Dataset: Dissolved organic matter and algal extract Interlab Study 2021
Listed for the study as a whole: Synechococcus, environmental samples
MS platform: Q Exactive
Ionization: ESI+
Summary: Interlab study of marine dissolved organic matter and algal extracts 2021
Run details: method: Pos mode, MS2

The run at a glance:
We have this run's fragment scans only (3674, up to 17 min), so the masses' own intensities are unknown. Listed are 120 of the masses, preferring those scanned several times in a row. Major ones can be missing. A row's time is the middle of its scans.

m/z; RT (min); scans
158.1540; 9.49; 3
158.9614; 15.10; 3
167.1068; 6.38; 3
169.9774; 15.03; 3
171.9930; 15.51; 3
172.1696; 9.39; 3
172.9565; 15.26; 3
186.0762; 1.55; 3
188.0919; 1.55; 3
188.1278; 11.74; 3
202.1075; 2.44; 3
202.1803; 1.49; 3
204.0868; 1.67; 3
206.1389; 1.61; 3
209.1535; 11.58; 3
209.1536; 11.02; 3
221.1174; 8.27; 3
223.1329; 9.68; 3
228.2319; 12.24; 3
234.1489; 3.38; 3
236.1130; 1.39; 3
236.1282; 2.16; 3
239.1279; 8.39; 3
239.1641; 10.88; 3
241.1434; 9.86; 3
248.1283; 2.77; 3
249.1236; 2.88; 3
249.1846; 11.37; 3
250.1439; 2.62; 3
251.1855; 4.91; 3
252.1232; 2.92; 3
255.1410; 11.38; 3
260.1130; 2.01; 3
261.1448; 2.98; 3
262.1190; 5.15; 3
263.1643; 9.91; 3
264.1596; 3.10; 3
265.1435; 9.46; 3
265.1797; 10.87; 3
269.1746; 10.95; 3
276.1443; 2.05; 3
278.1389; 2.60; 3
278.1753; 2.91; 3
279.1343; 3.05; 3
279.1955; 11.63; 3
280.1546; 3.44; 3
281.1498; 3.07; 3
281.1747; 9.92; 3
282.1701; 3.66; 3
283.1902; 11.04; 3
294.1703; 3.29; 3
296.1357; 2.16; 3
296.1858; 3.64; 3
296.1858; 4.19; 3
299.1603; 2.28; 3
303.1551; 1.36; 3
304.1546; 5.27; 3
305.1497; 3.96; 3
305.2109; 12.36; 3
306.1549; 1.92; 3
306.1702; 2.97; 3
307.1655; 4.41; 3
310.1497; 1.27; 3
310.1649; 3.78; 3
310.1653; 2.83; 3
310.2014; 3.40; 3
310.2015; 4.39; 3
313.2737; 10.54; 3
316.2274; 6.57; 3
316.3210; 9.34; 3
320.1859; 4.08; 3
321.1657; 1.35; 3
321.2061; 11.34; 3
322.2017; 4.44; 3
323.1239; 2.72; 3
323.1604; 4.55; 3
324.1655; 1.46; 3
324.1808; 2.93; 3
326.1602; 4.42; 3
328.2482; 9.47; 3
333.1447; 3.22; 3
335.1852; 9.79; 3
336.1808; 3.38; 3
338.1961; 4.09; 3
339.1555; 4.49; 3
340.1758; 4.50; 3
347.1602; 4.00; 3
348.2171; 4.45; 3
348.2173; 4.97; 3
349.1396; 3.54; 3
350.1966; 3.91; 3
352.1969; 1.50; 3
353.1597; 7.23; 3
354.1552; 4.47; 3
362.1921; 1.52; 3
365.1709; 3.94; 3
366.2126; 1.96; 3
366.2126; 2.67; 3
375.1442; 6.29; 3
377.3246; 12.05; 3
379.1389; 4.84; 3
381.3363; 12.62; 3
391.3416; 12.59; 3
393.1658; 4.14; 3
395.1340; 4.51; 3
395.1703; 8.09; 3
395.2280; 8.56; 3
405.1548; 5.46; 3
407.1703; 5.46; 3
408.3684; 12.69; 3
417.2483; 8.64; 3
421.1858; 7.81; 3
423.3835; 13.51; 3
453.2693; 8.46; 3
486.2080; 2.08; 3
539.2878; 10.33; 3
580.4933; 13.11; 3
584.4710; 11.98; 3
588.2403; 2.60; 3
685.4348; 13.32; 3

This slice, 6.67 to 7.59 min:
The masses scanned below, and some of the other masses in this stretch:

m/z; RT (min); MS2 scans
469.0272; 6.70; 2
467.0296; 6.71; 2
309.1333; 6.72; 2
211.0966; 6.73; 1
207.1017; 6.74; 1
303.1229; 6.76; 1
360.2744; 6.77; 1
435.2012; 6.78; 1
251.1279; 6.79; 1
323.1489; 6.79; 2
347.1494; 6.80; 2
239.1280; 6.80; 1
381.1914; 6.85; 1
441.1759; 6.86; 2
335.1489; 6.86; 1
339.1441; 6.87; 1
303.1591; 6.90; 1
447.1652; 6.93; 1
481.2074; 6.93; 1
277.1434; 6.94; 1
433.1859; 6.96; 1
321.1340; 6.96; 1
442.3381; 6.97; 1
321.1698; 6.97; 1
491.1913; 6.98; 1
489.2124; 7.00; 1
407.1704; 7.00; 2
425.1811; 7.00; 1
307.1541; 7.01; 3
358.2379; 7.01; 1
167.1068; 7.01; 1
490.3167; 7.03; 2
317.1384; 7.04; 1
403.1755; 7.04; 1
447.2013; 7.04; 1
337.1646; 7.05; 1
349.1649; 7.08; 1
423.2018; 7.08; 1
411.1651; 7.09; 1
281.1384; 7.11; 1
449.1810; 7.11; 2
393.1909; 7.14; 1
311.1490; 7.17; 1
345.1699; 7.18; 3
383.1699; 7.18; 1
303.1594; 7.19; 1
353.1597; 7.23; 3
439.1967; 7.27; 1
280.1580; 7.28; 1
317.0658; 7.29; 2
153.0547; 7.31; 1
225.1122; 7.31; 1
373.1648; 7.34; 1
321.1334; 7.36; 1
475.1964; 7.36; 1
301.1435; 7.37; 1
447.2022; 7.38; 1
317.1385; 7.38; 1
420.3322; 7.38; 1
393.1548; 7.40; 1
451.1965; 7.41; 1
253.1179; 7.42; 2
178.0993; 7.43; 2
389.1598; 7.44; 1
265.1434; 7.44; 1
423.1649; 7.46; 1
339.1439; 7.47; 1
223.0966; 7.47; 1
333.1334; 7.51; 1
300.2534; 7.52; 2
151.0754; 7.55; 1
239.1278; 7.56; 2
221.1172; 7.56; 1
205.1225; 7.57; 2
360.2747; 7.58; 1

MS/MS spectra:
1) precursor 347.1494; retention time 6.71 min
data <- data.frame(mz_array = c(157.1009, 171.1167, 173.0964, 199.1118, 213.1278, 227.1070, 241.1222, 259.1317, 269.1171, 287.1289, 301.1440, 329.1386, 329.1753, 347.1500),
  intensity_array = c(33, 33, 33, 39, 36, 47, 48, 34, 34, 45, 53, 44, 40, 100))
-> Ion C19H23O6+, likely [M+H]+ of C19H22O6; structure open. Confidence 0.88.

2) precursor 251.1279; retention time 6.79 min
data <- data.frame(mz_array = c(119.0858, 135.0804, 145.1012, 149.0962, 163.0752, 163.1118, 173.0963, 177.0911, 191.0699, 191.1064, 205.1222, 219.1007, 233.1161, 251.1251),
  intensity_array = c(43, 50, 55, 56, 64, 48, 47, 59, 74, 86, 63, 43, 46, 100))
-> Precursor loses CH2O2 to 205.1222, C2H4O2 to 191.1064, C5H8O4 to 119.0858. Low-mass fragments fit 163.1118 C11H15O+, 149.0962 C10H13O+, 145.1012 C11H13+, 119.0858 C9H11+. Formula: undetermined. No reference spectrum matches.

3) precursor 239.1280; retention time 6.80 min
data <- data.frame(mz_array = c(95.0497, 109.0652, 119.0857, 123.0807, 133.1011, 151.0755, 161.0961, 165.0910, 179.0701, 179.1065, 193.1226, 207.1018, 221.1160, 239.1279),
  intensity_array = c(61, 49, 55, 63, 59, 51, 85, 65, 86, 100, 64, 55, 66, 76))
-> Assigned product ions: 179.1065 C11H15O2+, 179.0701 C10H11O3+, 165.0910 C10H13O2+, 161.0961 C11H13O+. Composition C13H19O4+; not identified further. Confidence 1.00.

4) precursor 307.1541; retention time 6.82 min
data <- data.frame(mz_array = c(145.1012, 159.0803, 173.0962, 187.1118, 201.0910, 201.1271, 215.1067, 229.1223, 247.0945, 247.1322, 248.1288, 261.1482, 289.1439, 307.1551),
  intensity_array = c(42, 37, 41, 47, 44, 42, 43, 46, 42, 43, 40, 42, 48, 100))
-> Composition C17H23O5+; not identified further. Confidence 0.99.

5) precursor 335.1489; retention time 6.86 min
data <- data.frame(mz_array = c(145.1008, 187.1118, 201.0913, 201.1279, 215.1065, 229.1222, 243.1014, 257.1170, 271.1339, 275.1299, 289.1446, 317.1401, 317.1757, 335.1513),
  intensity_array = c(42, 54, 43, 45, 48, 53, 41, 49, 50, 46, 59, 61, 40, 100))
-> Peaks explained: 317.1401 C18H21O5+, 289.1446 C17H21O4+. Composition C18H23O6+; not identified further. Confidence 1.00.

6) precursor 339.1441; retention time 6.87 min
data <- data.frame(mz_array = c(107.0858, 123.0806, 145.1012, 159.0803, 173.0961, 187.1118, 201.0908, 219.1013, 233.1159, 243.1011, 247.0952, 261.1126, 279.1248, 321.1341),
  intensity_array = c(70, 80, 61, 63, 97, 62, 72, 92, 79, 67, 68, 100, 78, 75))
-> Ion C17H23O7+, likely [M+H]+ of C17H22O7; structure open. Confidence 0.93.

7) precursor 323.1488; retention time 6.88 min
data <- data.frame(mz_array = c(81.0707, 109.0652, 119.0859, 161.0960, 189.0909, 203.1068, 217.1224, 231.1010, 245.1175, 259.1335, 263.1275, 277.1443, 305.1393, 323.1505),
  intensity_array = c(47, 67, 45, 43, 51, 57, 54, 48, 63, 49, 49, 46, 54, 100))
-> Fragment formulas: 245.1175 C15H17O3+, 109.0652 C7H9O+. Ion C17H23O6+, likely [M+H]+ of C17H22O6; structure open. Confidence 0.90.

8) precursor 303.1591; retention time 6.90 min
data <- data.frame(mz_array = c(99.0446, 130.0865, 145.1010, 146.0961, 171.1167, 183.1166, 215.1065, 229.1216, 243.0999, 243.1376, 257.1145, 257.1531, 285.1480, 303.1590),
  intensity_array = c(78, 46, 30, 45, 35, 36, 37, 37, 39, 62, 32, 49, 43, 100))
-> Composition C18H23O4+; not identified further. Confidence 1.00.

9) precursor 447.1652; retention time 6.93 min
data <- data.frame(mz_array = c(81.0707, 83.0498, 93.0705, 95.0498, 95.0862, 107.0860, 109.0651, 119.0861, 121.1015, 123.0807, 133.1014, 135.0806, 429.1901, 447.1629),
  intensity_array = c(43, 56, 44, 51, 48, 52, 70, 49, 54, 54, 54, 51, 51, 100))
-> Composition C23H27O9+; not identified further. Confidence 0.92.

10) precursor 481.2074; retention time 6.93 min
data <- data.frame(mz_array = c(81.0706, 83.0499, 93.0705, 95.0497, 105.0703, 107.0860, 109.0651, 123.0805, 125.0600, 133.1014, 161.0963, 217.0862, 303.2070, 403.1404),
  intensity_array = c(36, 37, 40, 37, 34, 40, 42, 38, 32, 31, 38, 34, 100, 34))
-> Ion C24H33O10+, likely [M+H]+ of C24H32O10; structure open. Confidence 0.86.

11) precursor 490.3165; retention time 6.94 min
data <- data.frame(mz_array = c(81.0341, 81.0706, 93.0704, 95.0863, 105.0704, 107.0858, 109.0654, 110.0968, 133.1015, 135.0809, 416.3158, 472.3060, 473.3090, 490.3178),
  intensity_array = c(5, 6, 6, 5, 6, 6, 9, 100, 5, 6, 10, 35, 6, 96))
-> Composition C28H44NO6+; not identified further. Confidence 1.00.

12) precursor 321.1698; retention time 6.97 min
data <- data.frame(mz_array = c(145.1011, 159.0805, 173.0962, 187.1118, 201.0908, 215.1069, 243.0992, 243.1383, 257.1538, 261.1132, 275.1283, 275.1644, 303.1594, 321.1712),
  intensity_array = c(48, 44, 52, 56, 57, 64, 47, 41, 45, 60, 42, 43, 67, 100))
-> Composition C18H25O5+; not identified further. Confidence 0.99.

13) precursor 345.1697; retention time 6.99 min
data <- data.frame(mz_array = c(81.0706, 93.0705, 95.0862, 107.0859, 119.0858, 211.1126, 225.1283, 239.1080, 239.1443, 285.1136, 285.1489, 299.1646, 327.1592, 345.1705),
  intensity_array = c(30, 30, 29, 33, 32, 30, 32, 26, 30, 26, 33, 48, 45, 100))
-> Fragment formulas: 327.1592 C20H23O4+, 299.1646 C19H23O3+, 285.1489 C18H21O3+, 107.0859 C8H11+. Composition C20H25O5+; not identified further. Confidence 1.00.

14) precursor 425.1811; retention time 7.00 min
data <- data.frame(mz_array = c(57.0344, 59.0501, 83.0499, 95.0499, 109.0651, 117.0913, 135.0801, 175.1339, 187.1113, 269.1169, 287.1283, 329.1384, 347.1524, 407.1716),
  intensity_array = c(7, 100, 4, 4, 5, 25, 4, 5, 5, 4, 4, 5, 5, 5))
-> Ion C21H29O9+, likely [M+H]+ of C21H28O9; structure open. Confidence 0.93.

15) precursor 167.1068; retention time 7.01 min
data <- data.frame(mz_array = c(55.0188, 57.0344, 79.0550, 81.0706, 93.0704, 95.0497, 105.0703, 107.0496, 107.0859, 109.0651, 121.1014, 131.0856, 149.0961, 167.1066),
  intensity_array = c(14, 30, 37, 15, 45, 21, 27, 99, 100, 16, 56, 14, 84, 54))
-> Peaks explained: 149.0961 C10H13O+, 107.0859 C8H11+, 107.0496 C7H7O+, 93.0704 C7H9+, 79.0550 C6H7+, 57.0344 C3H5O+. Ion C10H15O2+, likely [M+H]+ of C10H14O2; structure open. Confidence 0.77.

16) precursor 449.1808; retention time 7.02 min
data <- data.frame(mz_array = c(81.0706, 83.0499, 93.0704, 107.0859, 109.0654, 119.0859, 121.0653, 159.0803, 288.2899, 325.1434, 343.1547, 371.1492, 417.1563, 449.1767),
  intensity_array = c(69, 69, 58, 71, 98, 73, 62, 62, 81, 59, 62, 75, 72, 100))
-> Assigned ions: 417.1563 C22H25O8+, 371.1492 C21H23O6+, 119.0859 C9H11+, 109.0654 C7H9O+. Ion C23H29O9+, likely [M+H]+ of C23H28O9; structure open. Confidence 0.92.

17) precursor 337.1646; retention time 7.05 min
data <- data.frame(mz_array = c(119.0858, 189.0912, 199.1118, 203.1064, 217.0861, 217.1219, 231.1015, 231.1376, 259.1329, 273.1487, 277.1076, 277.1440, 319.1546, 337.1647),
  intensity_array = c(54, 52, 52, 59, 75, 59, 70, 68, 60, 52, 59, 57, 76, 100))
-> Composition C18H25O6+; not identified further. Confidence 1.00.

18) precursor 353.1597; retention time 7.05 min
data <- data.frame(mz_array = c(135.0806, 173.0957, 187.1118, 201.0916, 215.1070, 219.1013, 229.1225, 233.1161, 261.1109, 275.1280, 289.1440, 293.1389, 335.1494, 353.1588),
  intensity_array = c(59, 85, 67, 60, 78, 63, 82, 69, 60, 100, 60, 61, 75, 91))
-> Assigned product ions: 275.1280 C16H19O4+, 173.0957 C12H13O+. Ion C18H25O7+, likely [M+H]+ of C18H24O7; structure open. Confidence 0.93.

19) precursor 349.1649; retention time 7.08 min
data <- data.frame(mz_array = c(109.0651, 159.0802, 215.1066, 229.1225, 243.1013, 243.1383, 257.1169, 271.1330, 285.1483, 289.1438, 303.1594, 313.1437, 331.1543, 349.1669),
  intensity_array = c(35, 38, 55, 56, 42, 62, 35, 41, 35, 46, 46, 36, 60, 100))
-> Peaks explained: 331.1543 C19H23O5+, 303.1594 C18H23O4+, 289.1438 C17H21O4+, 243.1383 C16H19O2+, 229.1225 C15H17O2+, 215.1066 C14H15O2+. Composition C19H25O6+; not identified further. Confidence 1.00.

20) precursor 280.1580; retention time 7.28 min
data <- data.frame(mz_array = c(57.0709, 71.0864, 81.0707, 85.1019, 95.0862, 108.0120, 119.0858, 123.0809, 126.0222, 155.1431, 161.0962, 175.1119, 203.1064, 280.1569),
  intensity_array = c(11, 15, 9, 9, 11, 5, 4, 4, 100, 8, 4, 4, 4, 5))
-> Fragment formulas: 126.0222 C2H8NO3S+, 95.0862 C7H11+, 71.0864 C5H11+, 57.0709 C4H9+. Ion C12H26NO4S+, likely [M+H]+ of C12H25NO4S; structure open. Confidence 0.94.

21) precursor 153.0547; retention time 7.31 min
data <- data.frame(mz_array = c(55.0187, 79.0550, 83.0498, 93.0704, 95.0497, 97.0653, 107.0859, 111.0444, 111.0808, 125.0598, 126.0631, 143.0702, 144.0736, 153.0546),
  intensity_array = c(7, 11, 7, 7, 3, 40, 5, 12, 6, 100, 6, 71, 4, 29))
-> Assigned ions: 125.0598 C7H9O2+, 111.0444 C6H7O2+, 97.0653 C6H9O+, 83.0498 C5H7O+, 79.0550 C6H7+, 55.0187 C3H3O+. Composition C8H9O3+; not identified further. Confidence 1.00.

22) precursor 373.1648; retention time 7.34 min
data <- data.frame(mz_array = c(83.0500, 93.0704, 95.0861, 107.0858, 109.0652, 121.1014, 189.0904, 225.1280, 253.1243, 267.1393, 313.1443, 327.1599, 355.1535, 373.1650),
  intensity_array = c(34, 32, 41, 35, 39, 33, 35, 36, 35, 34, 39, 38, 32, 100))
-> Composition C21H25O6+; not identified further. Confidence 1.00.

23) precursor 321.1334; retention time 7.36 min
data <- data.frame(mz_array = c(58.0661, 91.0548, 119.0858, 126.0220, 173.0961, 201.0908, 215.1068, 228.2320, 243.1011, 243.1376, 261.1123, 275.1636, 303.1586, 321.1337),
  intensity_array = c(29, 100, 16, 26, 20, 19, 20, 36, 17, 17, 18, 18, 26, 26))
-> Ion C17H21O6+, likely [M+H]+ of C17H20O6; structure open. Confidence 0.90.
Candidates for C17H20O6 [M+H]+, with the chance of each: 0.14 Oidiolactone A, COC1OC(=O)C=C2C3(C)CCCC4(C)C(=O)OC(C43)C3OC213; 0.04 Oidiolactone I, COC(=O)C=C1C2(C)CCCC3(C)C(=O)OC(C32)C2OC12C=O; 0.82 other

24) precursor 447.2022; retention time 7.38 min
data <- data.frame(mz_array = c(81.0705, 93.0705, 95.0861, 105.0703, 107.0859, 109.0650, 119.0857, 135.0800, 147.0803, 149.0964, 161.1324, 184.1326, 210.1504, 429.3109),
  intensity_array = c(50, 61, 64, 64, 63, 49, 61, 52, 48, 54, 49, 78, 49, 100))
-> Composition C24H31O8+; not identified further. This scan alone may not settle the call. Confidence 0.97.

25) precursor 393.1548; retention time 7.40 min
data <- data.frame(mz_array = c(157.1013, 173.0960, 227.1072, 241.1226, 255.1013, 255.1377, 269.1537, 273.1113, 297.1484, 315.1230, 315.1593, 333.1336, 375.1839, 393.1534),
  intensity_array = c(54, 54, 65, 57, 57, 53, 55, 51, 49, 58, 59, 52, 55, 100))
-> Composition C20H25O8+; not identified further. Confidence 0.91.

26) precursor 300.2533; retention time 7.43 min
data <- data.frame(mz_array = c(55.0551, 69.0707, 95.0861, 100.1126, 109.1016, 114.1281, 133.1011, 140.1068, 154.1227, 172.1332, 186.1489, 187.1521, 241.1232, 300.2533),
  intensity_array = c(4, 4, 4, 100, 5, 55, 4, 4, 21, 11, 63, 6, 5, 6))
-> Composition C17H34NO3+; not identified further. Confidence 0.97.

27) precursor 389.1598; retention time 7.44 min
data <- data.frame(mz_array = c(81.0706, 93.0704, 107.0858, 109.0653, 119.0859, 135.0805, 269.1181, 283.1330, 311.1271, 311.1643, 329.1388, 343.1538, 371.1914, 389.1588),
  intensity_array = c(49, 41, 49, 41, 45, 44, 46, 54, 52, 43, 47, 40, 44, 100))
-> Fragment formulas: 329.1388 C19H21O5+, 283.1330 C18H19O3+, 269.1181 C17H17O3+, 119.0859 C9H11+, 107.0858 C8H11+, 81.0706 C6H9+. Composition C21H25O7+; not identified further. Confidence 0.99.

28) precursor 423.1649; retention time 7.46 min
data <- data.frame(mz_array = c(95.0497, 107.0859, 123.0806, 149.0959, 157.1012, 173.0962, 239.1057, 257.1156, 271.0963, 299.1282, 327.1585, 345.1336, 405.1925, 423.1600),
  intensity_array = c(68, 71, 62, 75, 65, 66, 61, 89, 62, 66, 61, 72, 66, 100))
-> Best ion formula, uncertain: C21H27O9+. Confidence 0.80.

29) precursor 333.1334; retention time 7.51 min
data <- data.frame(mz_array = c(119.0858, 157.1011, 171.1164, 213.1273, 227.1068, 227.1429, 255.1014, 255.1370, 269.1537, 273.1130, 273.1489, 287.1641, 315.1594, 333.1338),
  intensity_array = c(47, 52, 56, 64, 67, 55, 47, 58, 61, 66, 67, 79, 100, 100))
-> Precursor loses C2H4O2 to 273.1130, C6H8O6 to 157.1011. Best ion formula, uncertain: C18H21O6+. Another ion of the same compound would help confirm this. Confidence 0.86.

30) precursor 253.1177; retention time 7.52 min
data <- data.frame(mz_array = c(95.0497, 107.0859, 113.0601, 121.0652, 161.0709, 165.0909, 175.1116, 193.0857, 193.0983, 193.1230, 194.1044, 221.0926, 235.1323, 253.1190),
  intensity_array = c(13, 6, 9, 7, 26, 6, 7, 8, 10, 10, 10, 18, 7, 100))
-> Precursor loses CH4O to 221.0926. Ion C12H17N2O4+, likely [M+H]+ of C12H16N2O4; structure open. Confidence 0.78.

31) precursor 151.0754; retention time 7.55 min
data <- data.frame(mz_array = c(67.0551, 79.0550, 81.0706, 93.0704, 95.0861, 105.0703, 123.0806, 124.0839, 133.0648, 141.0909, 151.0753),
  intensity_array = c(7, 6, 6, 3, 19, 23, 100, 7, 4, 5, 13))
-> Composition C9H11O2+; not identified further. Confidence 1.00.

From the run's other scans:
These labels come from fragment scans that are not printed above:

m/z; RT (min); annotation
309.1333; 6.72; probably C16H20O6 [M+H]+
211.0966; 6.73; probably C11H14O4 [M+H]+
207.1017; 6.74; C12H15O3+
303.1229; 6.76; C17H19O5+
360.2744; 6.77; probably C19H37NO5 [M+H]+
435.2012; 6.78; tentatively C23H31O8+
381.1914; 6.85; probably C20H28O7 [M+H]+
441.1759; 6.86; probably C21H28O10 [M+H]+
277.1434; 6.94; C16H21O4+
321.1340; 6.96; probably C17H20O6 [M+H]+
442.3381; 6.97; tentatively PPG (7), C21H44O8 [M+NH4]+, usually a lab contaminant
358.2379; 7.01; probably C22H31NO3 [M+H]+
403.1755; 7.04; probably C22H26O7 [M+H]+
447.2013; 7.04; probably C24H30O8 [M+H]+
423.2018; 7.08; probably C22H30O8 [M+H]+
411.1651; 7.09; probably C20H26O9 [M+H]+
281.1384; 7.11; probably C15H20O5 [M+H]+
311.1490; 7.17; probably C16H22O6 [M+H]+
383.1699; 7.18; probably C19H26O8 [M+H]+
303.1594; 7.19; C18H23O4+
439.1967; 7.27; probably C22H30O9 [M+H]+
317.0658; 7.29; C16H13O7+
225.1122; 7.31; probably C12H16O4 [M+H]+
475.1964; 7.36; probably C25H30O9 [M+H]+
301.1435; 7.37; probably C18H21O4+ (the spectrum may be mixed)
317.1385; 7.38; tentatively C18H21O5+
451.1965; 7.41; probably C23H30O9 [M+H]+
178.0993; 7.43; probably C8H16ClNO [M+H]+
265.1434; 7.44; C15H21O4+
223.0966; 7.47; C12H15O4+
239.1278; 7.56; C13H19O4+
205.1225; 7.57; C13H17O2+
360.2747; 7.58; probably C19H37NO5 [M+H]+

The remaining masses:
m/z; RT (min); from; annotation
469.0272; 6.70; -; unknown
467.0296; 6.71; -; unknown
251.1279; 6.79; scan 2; unknown
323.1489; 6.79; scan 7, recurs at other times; probably C17H22O6 [M+H]+ (perhaps background, or a peak's tail)
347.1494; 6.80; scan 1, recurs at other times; probably C19H22O6 [M+H]+ (perhaps background, or a peak's tail)
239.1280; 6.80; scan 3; C13H19O4+
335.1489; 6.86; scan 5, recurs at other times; C18H23O6+ (perhaps background, or a peak's tail)
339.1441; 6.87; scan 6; probably C17H22O7 [M+H]+
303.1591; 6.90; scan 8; C18H23O4+
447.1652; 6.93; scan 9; C23H27O9+
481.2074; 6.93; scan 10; probably C24H32O10 [M+H]+
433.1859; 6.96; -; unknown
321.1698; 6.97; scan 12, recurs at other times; C18H25O5+ (perhaps background, or a peak's tail)
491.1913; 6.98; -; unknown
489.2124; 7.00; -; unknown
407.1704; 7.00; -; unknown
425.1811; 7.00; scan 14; probably C21H28O9 [M+H]+
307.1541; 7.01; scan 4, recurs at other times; C17H23O5+ (perhaps background, or a peak's tail)
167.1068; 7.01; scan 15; probably C10H14O2 [M+H]+
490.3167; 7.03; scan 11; C28H44NO6+
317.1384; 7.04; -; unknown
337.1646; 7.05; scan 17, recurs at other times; C18H25O6+ (perhaps background, or a peak's tail)
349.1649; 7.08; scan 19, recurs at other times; C19H25O6+ (perhaps background, or a peak's tail)
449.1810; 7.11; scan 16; probably C23H28O9 [M+H]+
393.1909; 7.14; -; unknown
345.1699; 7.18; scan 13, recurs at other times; C20H25O5+ (perhaps background, or a peak's tail)
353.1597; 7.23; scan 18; probably C18H24O7 [M+H]+
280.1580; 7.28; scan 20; probably C12H25NO4S [M+H]+
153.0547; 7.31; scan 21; C8H9O3+
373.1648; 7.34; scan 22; C21H25O6+
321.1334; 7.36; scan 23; probably C17H20O6 [M+H]+
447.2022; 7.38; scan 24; probably C24H31O8+
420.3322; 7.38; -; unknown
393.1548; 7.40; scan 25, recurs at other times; C20H25O8+ (perhaps background, or a peak's tail)
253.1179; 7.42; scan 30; probably C12H16N2O4 [M+H]+
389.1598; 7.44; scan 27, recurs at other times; C21H25O7+ (perhaps background, or a peak's tail)
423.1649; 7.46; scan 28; tentatively C21H27O9+
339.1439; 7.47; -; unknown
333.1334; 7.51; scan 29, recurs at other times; tentatively C18H21O6+ (perhaps background, or a peak's tail)
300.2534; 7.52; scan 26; C17H34NO3+
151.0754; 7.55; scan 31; C9H11O2+
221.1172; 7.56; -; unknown